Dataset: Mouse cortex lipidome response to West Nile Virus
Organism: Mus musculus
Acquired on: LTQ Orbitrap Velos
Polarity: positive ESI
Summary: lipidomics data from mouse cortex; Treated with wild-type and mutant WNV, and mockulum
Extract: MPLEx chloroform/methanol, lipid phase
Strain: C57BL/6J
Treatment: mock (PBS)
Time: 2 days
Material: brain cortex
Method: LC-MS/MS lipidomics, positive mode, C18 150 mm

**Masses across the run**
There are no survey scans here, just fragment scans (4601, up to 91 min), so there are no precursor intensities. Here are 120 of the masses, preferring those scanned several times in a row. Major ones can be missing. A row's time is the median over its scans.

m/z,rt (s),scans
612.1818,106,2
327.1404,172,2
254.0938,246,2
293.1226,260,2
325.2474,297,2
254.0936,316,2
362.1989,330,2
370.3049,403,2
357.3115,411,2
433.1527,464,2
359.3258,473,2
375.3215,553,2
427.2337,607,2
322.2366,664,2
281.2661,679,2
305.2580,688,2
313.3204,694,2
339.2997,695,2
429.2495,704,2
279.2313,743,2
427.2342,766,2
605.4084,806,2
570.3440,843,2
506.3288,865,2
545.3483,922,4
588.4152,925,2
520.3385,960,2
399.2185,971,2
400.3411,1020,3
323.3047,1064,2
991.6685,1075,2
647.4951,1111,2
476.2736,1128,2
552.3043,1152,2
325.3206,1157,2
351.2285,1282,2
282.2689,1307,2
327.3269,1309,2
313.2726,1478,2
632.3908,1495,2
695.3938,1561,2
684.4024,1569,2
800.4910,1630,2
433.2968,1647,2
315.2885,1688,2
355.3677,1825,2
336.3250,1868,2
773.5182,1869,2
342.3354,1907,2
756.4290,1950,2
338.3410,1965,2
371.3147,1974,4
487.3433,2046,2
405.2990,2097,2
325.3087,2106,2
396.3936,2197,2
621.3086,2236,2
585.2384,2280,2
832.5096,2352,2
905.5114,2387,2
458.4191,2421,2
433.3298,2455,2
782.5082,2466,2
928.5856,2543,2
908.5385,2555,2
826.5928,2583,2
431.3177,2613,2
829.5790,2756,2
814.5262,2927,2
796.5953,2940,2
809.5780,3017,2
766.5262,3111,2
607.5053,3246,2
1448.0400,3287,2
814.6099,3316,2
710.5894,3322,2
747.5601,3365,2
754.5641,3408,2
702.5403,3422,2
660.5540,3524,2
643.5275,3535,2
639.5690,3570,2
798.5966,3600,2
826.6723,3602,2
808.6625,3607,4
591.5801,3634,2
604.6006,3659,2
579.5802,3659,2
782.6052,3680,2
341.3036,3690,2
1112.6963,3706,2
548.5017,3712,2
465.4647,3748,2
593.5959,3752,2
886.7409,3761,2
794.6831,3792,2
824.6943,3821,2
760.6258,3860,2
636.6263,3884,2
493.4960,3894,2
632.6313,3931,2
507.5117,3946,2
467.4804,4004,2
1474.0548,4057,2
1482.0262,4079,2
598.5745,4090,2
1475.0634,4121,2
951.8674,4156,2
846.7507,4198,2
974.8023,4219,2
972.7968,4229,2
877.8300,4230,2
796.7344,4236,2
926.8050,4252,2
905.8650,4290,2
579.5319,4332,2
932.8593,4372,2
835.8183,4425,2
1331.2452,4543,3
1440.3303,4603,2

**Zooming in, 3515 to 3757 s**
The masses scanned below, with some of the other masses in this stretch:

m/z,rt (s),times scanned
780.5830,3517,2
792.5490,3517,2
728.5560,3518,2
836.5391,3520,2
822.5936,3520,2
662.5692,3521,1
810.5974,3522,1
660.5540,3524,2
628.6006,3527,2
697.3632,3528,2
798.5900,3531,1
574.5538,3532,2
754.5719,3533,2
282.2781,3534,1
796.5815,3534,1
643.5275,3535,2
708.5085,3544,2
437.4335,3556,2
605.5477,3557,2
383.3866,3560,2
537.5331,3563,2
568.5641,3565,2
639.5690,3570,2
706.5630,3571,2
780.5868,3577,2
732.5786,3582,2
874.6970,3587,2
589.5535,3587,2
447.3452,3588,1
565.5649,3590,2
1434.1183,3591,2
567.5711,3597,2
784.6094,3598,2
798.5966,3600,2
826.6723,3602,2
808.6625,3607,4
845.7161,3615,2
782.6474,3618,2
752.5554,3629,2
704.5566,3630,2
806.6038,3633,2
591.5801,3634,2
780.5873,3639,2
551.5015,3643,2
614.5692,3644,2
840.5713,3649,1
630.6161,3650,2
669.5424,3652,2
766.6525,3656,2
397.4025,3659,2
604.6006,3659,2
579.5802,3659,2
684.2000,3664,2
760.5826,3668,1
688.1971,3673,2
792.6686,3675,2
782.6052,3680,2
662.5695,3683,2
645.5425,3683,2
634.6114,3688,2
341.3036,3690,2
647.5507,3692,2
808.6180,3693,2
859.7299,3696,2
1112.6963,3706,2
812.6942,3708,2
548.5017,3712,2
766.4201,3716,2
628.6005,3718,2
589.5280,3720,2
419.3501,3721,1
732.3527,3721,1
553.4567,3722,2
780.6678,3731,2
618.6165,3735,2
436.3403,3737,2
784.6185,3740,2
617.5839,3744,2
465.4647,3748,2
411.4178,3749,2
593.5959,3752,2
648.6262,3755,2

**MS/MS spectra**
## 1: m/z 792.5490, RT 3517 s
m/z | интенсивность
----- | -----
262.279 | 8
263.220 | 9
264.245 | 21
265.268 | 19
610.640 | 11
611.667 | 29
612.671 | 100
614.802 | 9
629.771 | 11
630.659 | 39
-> Tentative composition C45H79NO8P+. This scan alone may not settle the call. Some main peaks are unassigned, so the spectrum may be mixed.

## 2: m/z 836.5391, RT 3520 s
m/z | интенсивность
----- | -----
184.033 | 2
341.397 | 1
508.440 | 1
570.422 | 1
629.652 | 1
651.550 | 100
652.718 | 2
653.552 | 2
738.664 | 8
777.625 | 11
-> C46H79NO10P+; most likely C46H78NO10P as [M+H]+. No structure assigned. This scan alone may not settle the call.

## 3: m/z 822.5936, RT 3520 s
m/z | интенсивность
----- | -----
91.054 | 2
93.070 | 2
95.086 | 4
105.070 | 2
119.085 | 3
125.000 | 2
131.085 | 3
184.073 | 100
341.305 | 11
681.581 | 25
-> Tentative composition C47H85NO8P+. Likely class: Glycerophospholipids.
Peak formulas, by exact mass:
681.581 = C45H77O4+
341.305 = C21H41O3+
184.073 = C5H15NO4P+
95.086 = C7H11+

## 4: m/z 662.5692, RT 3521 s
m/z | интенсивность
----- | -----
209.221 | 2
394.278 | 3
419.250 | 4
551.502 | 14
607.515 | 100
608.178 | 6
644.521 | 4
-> Tentative composition C41H76NO5+.
Peak formulas, by exact mass:
607.515 = C37H69NO5+•
551.502 = C35H67O4+

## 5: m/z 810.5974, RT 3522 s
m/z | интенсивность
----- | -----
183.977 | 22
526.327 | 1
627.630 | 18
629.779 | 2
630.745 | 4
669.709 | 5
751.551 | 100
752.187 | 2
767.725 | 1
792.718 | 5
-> Probably PC 38:4, C46H84NO8P, as [M+H]+.
Peak formulas, by exact mass:
751.551 = C43H78NO7P+•

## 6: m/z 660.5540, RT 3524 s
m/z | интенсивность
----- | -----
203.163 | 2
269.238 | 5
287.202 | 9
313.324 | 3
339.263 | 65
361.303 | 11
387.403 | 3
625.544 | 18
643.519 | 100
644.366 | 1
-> Tentative composition C41H74NO5+.

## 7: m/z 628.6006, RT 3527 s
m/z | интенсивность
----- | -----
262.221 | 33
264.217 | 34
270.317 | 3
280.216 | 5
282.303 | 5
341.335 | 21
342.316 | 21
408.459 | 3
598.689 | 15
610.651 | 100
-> Ion formula C42H78NO2+; adduct and structure open. This scan alone may not settle the call. Some main peaks are unassigned, so the spectrum may be mixed.

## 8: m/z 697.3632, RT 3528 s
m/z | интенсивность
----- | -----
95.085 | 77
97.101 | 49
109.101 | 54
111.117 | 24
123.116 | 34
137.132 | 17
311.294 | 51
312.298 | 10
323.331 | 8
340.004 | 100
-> Small ions: 137.132 C10H17+, 123.116 C9H15+, 111.117 C8H15+, 109.101 C8H13+, 97.101 C7H13+, 95.085 C7H11+.

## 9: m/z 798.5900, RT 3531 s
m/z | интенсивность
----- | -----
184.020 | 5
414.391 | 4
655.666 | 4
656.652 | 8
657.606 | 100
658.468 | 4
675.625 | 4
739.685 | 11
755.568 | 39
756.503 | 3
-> Tentative composition C45H83NO8P+. The selected precursor is its M+2 isotope peak.

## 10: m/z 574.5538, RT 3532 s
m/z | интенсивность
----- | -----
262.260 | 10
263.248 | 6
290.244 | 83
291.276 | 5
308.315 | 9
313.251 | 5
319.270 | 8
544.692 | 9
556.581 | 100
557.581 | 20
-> Ion formula C38H72NO2+; adduct and structure open. This scan alone may not settle the call. Some main peaks are unassigned, so the spectrum may be mixed.

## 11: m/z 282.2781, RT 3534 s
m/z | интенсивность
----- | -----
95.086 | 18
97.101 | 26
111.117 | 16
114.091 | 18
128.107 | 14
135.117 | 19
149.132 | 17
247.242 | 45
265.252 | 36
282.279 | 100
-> A weak lead: FA 18:1 amide, C18H35NO, [M+H]+.
Peak formulas, by exact mass:
282.279 = precursor
265.252 = C18H33O+ (NH3 lost)
247.242 = C18H31+ (H2O + NH3 lost)
149.132 = C11H17+
135.117 = C10H15+
128.107 = C7H14NO+
114.091 = C6H12NO+
111.117 = C8H15+
97.101 = C7H13+
95.086 = C7H11+

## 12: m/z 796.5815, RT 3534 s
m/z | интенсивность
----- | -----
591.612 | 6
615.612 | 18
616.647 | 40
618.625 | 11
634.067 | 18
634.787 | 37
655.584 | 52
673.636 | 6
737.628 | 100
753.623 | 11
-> Ion formula C45H83NO8P+; adduct and structure open. This scan alone may not settle the call.

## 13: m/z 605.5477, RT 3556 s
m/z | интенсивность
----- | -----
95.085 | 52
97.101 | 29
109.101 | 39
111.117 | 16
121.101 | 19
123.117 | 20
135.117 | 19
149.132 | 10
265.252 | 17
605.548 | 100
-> Ion formula C39H73O4+; adduct and structure open. Likely class: Glycerolipids.
Peak formulas, by exact mass:
605.548 = precursor
265.252 = C18H33O+
149.132 = C11H17+
135.117 = C10H15+
123.117 = C9H15+
121.101 = C9H13+
111.117 = C8H15+
109.101 = C8H13+
97.101 = C7H13+
95.085 = C7H11+

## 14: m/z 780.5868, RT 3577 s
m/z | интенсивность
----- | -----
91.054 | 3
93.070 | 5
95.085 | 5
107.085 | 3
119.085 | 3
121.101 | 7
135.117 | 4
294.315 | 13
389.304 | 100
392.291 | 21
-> Ion formula C45H83NO7P+; adduct and structure open.
Peak formulas, by exact mass:
392.291 = C20H43NO4P+
389.304 = C25H41O3+
294.315 = C20H40N+
135.117 = C10H15+
121.101 = C9H13+
95.085 = C7H11+
93.070 = C7H9+

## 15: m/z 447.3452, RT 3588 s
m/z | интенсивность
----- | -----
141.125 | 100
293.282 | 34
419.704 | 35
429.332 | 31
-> Tentative composition C28H47O4+.

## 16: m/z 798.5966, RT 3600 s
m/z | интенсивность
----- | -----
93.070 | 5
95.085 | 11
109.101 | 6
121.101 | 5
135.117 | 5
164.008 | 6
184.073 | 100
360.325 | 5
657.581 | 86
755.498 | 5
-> Ion formula C45H85NO8P+; adduct and structure open. Likely class: Glycerophospholipids.
Peak formulas, by exact mass:
657.581 = C43H77O4+
360.325 = C24H42NO+
184.073 = C5H15NO4P+
135.117 = C10H15+
121.101 = C9H13+
109.101 = C8H13+
95.085 = C7H11+
93.070 = C7H9+

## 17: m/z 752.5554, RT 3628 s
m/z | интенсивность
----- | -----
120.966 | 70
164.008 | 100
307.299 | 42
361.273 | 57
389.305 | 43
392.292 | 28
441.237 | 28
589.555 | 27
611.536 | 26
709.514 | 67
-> Ion formula C41H80NNaO7P+; adduct and structure open. Likely class: Glycerophospholipids. This ion alone may not settle the call.
Peak formulas, by exact mass:
709.514 = C39H75NaO7P+ (C2H5N lost)
611.536 = C39H72NaO3+
441.237 = C21H39NaO6P+
389.305 = C25H41O3+
361.273 = C23H37O3+
307.299 = C21H39O+
164.008 = C2H8NNaO4P+

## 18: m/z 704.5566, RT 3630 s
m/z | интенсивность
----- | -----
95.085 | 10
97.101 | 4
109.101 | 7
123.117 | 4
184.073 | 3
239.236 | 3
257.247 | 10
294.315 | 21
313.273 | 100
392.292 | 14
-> [M+H]+ of PE O-34:1, C39H78NO7P.
Peak formulas, by exact mass:
392.292 = C20H43NO4P+
313.273 = C19H37O3+
294.315 = C20H40N+
257.247 = C16H33O2+
123.117 = C9H15+
109.101 = C8H13+
95.085 = C7H11+

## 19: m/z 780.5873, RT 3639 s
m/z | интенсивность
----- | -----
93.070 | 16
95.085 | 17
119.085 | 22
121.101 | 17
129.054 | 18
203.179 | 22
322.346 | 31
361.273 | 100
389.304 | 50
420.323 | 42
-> Ion formula C45H83NO7P+; adduct and structure open.
Peak formulas, by exact mass:
420.323 = C22H47NO4P+
389.304 = C25H41O3+
361.273 = C23H37O3+
322.346 = C22H44N+
203.179 = C15H23+
129.054 = C6H9O3+
121.101 = C9H13+
119.085 = C9H11+
95.085 = C7H11+
93.070 = C7H9+

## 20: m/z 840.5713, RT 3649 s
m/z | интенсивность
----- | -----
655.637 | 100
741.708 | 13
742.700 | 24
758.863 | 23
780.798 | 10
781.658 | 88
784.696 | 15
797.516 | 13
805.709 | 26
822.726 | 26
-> Tentative composition C46H83NO10P+.

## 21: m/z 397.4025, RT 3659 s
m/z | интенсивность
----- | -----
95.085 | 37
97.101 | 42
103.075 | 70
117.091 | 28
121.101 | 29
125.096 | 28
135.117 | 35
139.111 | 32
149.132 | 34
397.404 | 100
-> Tentative composition C26H53O2+. Likely class: Fatty Acyls.
Peak formulas, by exact mass:
397.404 = precursor
149.132 = C11H17+
139.111 = C9H15O+
135.117 = C10H15+
125.096 = C8H13O+
121.101 = C9H13+
117.091 = C6H13O2+
103.075 = C5H11O2+
97.101 = C7H13+
95.085 = C7H11+

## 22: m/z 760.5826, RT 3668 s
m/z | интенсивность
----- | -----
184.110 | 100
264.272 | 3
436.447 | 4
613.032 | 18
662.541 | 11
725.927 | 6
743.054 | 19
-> Ion formula C42H83NO8P+; adduct and structure open.
Peak formulas, by exact mass:
662.541 = C41H75O4P+•
184.110 = C6H19NO3P+

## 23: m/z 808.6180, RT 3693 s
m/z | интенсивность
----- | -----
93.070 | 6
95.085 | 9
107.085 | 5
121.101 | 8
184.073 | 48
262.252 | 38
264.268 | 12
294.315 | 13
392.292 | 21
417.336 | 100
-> Ion formula C47H87NO7P+; adduct and structure open. Likely class: Glycerophospholipids.
Peak formulas, by exact mass:
417.336 = C27H45O3+
392.292 = C20H43NO4P+
294.315 = C20H40N+
264.268 = C18H34N+
262.252 = C18H32N+
184.073 = C5H15NO4P+
121.101 = C9H13+
107.085 = C8H11+
95.085 = C7H11+
93.070 = C7H9+

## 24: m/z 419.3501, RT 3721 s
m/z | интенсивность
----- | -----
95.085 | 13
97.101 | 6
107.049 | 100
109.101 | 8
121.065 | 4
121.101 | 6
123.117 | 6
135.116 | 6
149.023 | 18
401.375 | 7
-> Ion formula C27H47O3+; adduct and structure open.
Peak formulas, by exact mass:
135.116 = C10H15+
123.117 = C9H15+
121.101 = C9H13+
121.065 = C8H9O+
109.101 = C8H13+
107.049 = C7H7O+
97.101 = C7H13+
95.085 = C7H11+

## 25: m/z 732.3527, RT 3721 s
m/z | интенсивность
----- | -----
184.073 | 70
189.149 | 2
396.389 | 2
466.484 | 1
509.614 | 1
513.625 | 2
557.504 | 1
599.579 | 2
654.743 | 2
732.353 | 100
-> Candidate ion formulas, none certain: C36H55NNaO13+, score 0.09.

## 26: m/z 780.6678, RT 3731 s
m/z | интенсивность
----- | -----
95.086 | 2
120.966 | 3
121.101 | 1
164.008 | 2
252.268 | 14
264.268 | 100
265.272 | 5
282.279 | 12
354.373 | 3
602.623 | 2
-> C47H90NO7+; most likely C47H91NO8 as [M+H-H2O]+. No structure assigned. Likely class: Sphingolipids.
Peak formulas, by exact mass:
282.279 = C18H36NO+
264.268 = C18H34N+
252.268 = C17H34N+

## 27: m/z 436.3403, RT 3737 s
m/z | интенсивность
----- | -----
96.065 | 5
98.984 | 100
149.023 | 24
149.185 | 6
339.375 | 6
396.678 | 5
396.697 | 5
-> Tentative composition C26H46NO4+. Some main peaks are unassigned, so the spectrum may be mixed.

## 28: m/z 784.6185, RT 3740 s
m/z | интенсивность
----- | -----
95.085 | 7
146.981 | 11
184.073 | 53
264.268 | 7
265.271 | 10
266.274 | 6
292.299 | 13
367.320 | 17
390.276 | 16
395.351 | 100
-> C45H87NO7P+; most likely C45H86NO7P as [M+H]+. No structure assigned. Likely class: Glycerophospholipids.
Peak formulas, by exact mass:
395.351 = C25H47O3+
390.276 = C20H41NO4P+
367.320 = C23H43O3+
292.299 = C20H38N+
264.268 = C18H34N+
184.073 = C5H15NO4P+
95.085 = C7H11+

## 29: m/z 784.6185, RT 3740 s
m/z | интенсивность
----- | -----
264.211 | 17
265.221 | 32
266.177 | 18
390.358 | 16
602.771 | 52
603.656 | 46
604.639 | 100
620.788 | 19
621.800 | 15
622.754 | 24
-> Probably PE 40:1, C45H88NO8P, as [M+H-H2O]+.

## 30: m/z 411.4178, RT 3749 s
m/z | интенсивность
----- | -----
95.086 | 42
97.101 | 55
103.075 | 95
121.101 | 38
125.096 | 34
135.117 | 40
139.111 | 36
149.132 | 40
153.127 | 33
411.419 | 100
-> C27H55O2+; most likely C27H54O2 as [M+H]+. No structure assigned. Likely class: Fatty Acyls.
Chance of each structure for C27H54O2 [M+H]+:
0.33 Methyl hexacosanoate, CCCCCCCCCCCCCCCCCCCCCCCCCC(=O)OC
0.03 3-methylbutyl docosanoate, CCCCCCCCCCCCCCCCCCCCCC(=O)OCCC(C)C
0.64 something else
Peak formulas, by exact mass:
411.419 = precursor
153.127 = C10H17O+
149.132 = C11H17+
139.111 = C9H15O+
135.117 = C10H15+
125.096 = C8H13O+
121.101 = C9H13+
103.075 = C5H11O2+
97.101 = C7H13+
95.086 = C7H11+

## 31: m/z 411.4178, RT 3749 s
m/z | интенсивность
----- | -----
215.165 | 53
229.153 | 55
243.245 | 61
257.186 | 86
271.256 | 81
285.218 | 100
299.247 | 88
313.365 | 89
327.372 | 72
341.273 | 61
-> Tentative composition C27H55O2+. This scan alone may not settle the call. Some main peaks are unassigned, so the spectrum may be mixed.

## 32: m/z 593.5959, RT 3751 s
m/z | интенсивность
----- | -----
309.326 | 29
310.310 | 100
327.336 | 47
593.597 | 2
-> Likely CCCCCCCCCCCCCCCCCC(=O)NCCNC(=O)CCCCCCCCCCCCCCCCC or a close isomer (C38H76N2O2, [M+H]+). Likely class: Fatty Acyls.
Peak formulas, by exact mass:
593.597 = precursor
327.336 = C20H43N2O+
310.310 = C20H40NO+
309.326 = C20H41N2+

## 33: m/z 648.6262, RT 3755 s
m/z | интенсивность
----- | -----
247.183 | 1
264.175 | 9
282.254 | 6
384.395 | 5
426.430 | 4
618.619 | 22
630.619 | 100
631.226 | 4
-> A weak lead: Cer 42:2;O2, C42H81NO3, [M+H]+.
Peak formulas, by exact mass:
630.619 = C42H80NO2+ (H2O lost)
618.619 = C41H80NO2+ (CH2O lost)
426.430 = C27H56NO2+

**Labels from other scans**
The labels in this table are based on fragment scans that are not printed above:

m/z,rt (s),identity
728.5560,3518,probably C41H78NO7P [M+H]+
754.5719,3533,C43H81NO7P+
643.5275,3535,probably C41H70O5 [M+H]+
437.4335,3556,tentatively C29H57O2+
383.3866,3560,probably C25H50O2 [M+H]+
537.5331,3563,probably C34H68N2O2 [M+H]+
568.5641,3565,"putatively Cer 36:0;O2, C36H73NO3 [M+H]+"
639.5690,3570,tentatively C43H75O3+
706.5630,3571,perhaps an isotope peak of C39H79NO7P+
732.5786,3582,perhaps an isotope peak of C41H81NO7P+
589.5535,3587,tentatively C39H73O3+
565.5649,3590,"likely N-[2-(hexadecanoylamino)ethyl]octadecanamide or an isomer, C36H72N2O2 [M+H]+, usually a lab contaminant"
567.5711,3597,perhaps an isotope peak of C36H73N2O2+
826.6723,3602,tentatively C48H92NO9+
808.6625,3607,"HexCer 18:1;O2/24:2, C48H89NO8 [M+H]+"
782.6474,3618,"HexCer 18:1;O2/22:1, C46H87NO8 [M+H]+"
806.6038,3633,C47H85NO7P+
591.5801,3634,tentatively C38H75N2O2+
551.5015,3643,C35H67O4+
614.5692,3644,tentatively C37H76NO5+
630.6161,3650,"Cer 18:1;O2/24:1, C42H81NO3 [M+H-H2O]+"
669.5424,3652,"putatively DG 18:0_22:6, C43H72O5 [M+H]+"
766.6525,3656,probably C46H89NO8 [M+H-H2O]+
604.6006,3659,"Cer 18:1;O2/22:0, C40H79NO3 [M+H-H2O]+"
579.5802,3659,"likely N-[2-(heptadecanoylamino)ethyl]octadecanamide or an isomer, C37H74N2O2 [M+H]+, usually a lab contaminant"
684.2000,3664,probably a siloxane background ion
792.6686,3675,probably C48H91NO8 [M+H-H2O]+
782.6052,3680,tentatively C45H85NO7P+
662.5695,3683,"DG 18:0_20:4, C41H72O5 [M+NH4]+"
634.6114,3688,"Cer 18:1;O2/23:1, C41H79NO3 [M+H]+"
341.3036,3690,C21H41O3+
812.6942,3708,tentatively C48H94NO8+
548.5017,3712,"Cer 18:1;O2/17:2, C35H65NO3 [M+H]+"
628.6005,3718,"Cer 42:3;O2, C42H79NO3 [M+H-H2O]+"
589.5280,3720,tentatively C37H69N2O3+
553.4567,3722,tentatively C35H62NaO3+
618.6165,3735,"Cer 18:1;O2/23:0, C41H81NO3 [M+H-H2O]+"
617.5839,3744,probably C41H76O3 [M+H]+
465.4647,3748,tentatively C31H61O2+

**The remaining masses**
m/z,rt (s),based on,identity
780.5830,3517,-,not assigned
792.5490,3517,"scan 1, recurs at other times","tentatively C45H79NO8P+ (the spectrum may be mixed) (perhaps background, or a peak's tail)"
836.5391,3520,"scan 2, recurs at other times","probably C46H78NO10P [M+H]+ (perhaps background, or a peak's tail)"
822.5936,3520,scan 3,tentatively C47H85NO8P+
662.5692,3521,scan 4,tentatively C41H76NO5+
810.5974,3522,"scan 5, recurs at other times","likely PC 38:4, C46H84NO8P [M+H]+ (perhaps background, or a peak's tail)"
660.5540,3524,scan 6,tentatively C41H74NO5+
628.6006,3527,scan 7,probably C42H78NO2+ (the spectrum may be mixed)
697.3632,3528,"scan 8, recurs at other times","not assigned (perhaps background, or a peak's tail)"
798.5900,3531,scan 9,perhaps an isotope peak of C45H83NO8P+
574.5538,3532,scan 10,probably C38H72NO2+ (the spectrum may be mixed)
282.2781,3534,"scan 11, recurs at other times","tentatively FA 18:1 amide, C18H35NO [M+H]+, usually a lab contaminant (perhaps background, or a peak's tail)"
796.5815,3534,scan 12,probably C45H83NO8P+
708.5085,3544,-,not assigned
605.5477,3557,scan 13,C39H73O4+
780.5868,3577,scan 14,C45H83NO7P+
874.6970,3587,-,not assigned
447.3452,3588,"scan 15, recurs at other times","tentatively C28H47O4+ (perhaps background, or a peak's tail)"
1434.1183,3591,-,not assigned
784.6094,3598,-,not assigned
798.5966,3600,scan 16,C45H85NO8P+
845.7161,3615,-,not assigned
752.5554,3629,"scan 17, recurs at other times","probably C41H80NNaO7P+ (perhaps background, or a peak's tail)"
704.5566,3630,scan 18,"PE O-34:1, C39H78NO7P [M+H]+"
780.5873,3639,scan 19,C45H83NO7P+
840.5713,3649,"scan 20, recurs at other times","tentatively C46H83NO10P+ (perhaps background, or a peak's tail)"
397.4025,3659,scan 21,tentatively C26H53O2+
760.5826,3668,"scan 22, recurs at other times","C42H83NO8P+ (perhaps background, or a peak's tail)"
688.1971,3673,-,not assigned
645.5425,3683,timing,probably [M+H]+ of the molecule that gives 662.5695 (DG 18:0_20:4)
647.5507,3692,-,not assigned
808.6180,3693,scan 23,C47H87NO7P+
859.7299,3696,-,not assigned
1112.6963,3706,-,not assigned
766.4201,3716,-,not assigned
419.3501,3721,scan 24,C27H47O3+
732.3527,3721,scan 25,not assigned
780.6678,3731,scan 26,probably C47H91NO8 [M+H-H2O]+
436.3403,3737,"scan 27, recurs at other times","tentatively C26H46NO4+ (the spectrum may be mixed) (perhaps background, or a peak's tail)"
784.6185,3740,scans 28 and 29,"likely PE 40:1, C45H88NO8P [M+H-H2O]+"
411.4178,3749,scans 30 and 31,probably C27H54O2 [M+H]+
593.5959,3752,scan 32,"likely CCCCCCCCCCCCCCCCCC(=O)NCCNC(=O)CCCCCCCCCCCCCCCCC or an isomer, C38H76N2O2 [M+H]+, usually a lab contaminant"
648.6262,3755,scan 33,"tentatively Cer 42:2;O2, C42H81NO3 [M+H]+"

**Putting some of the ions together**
- At 3683 s, 2 masses probably come from one molecule, DG 18:0_20:4 (C41H72O5): 662.5695 [M+NH4]+ and 645.5425 [M+H]+.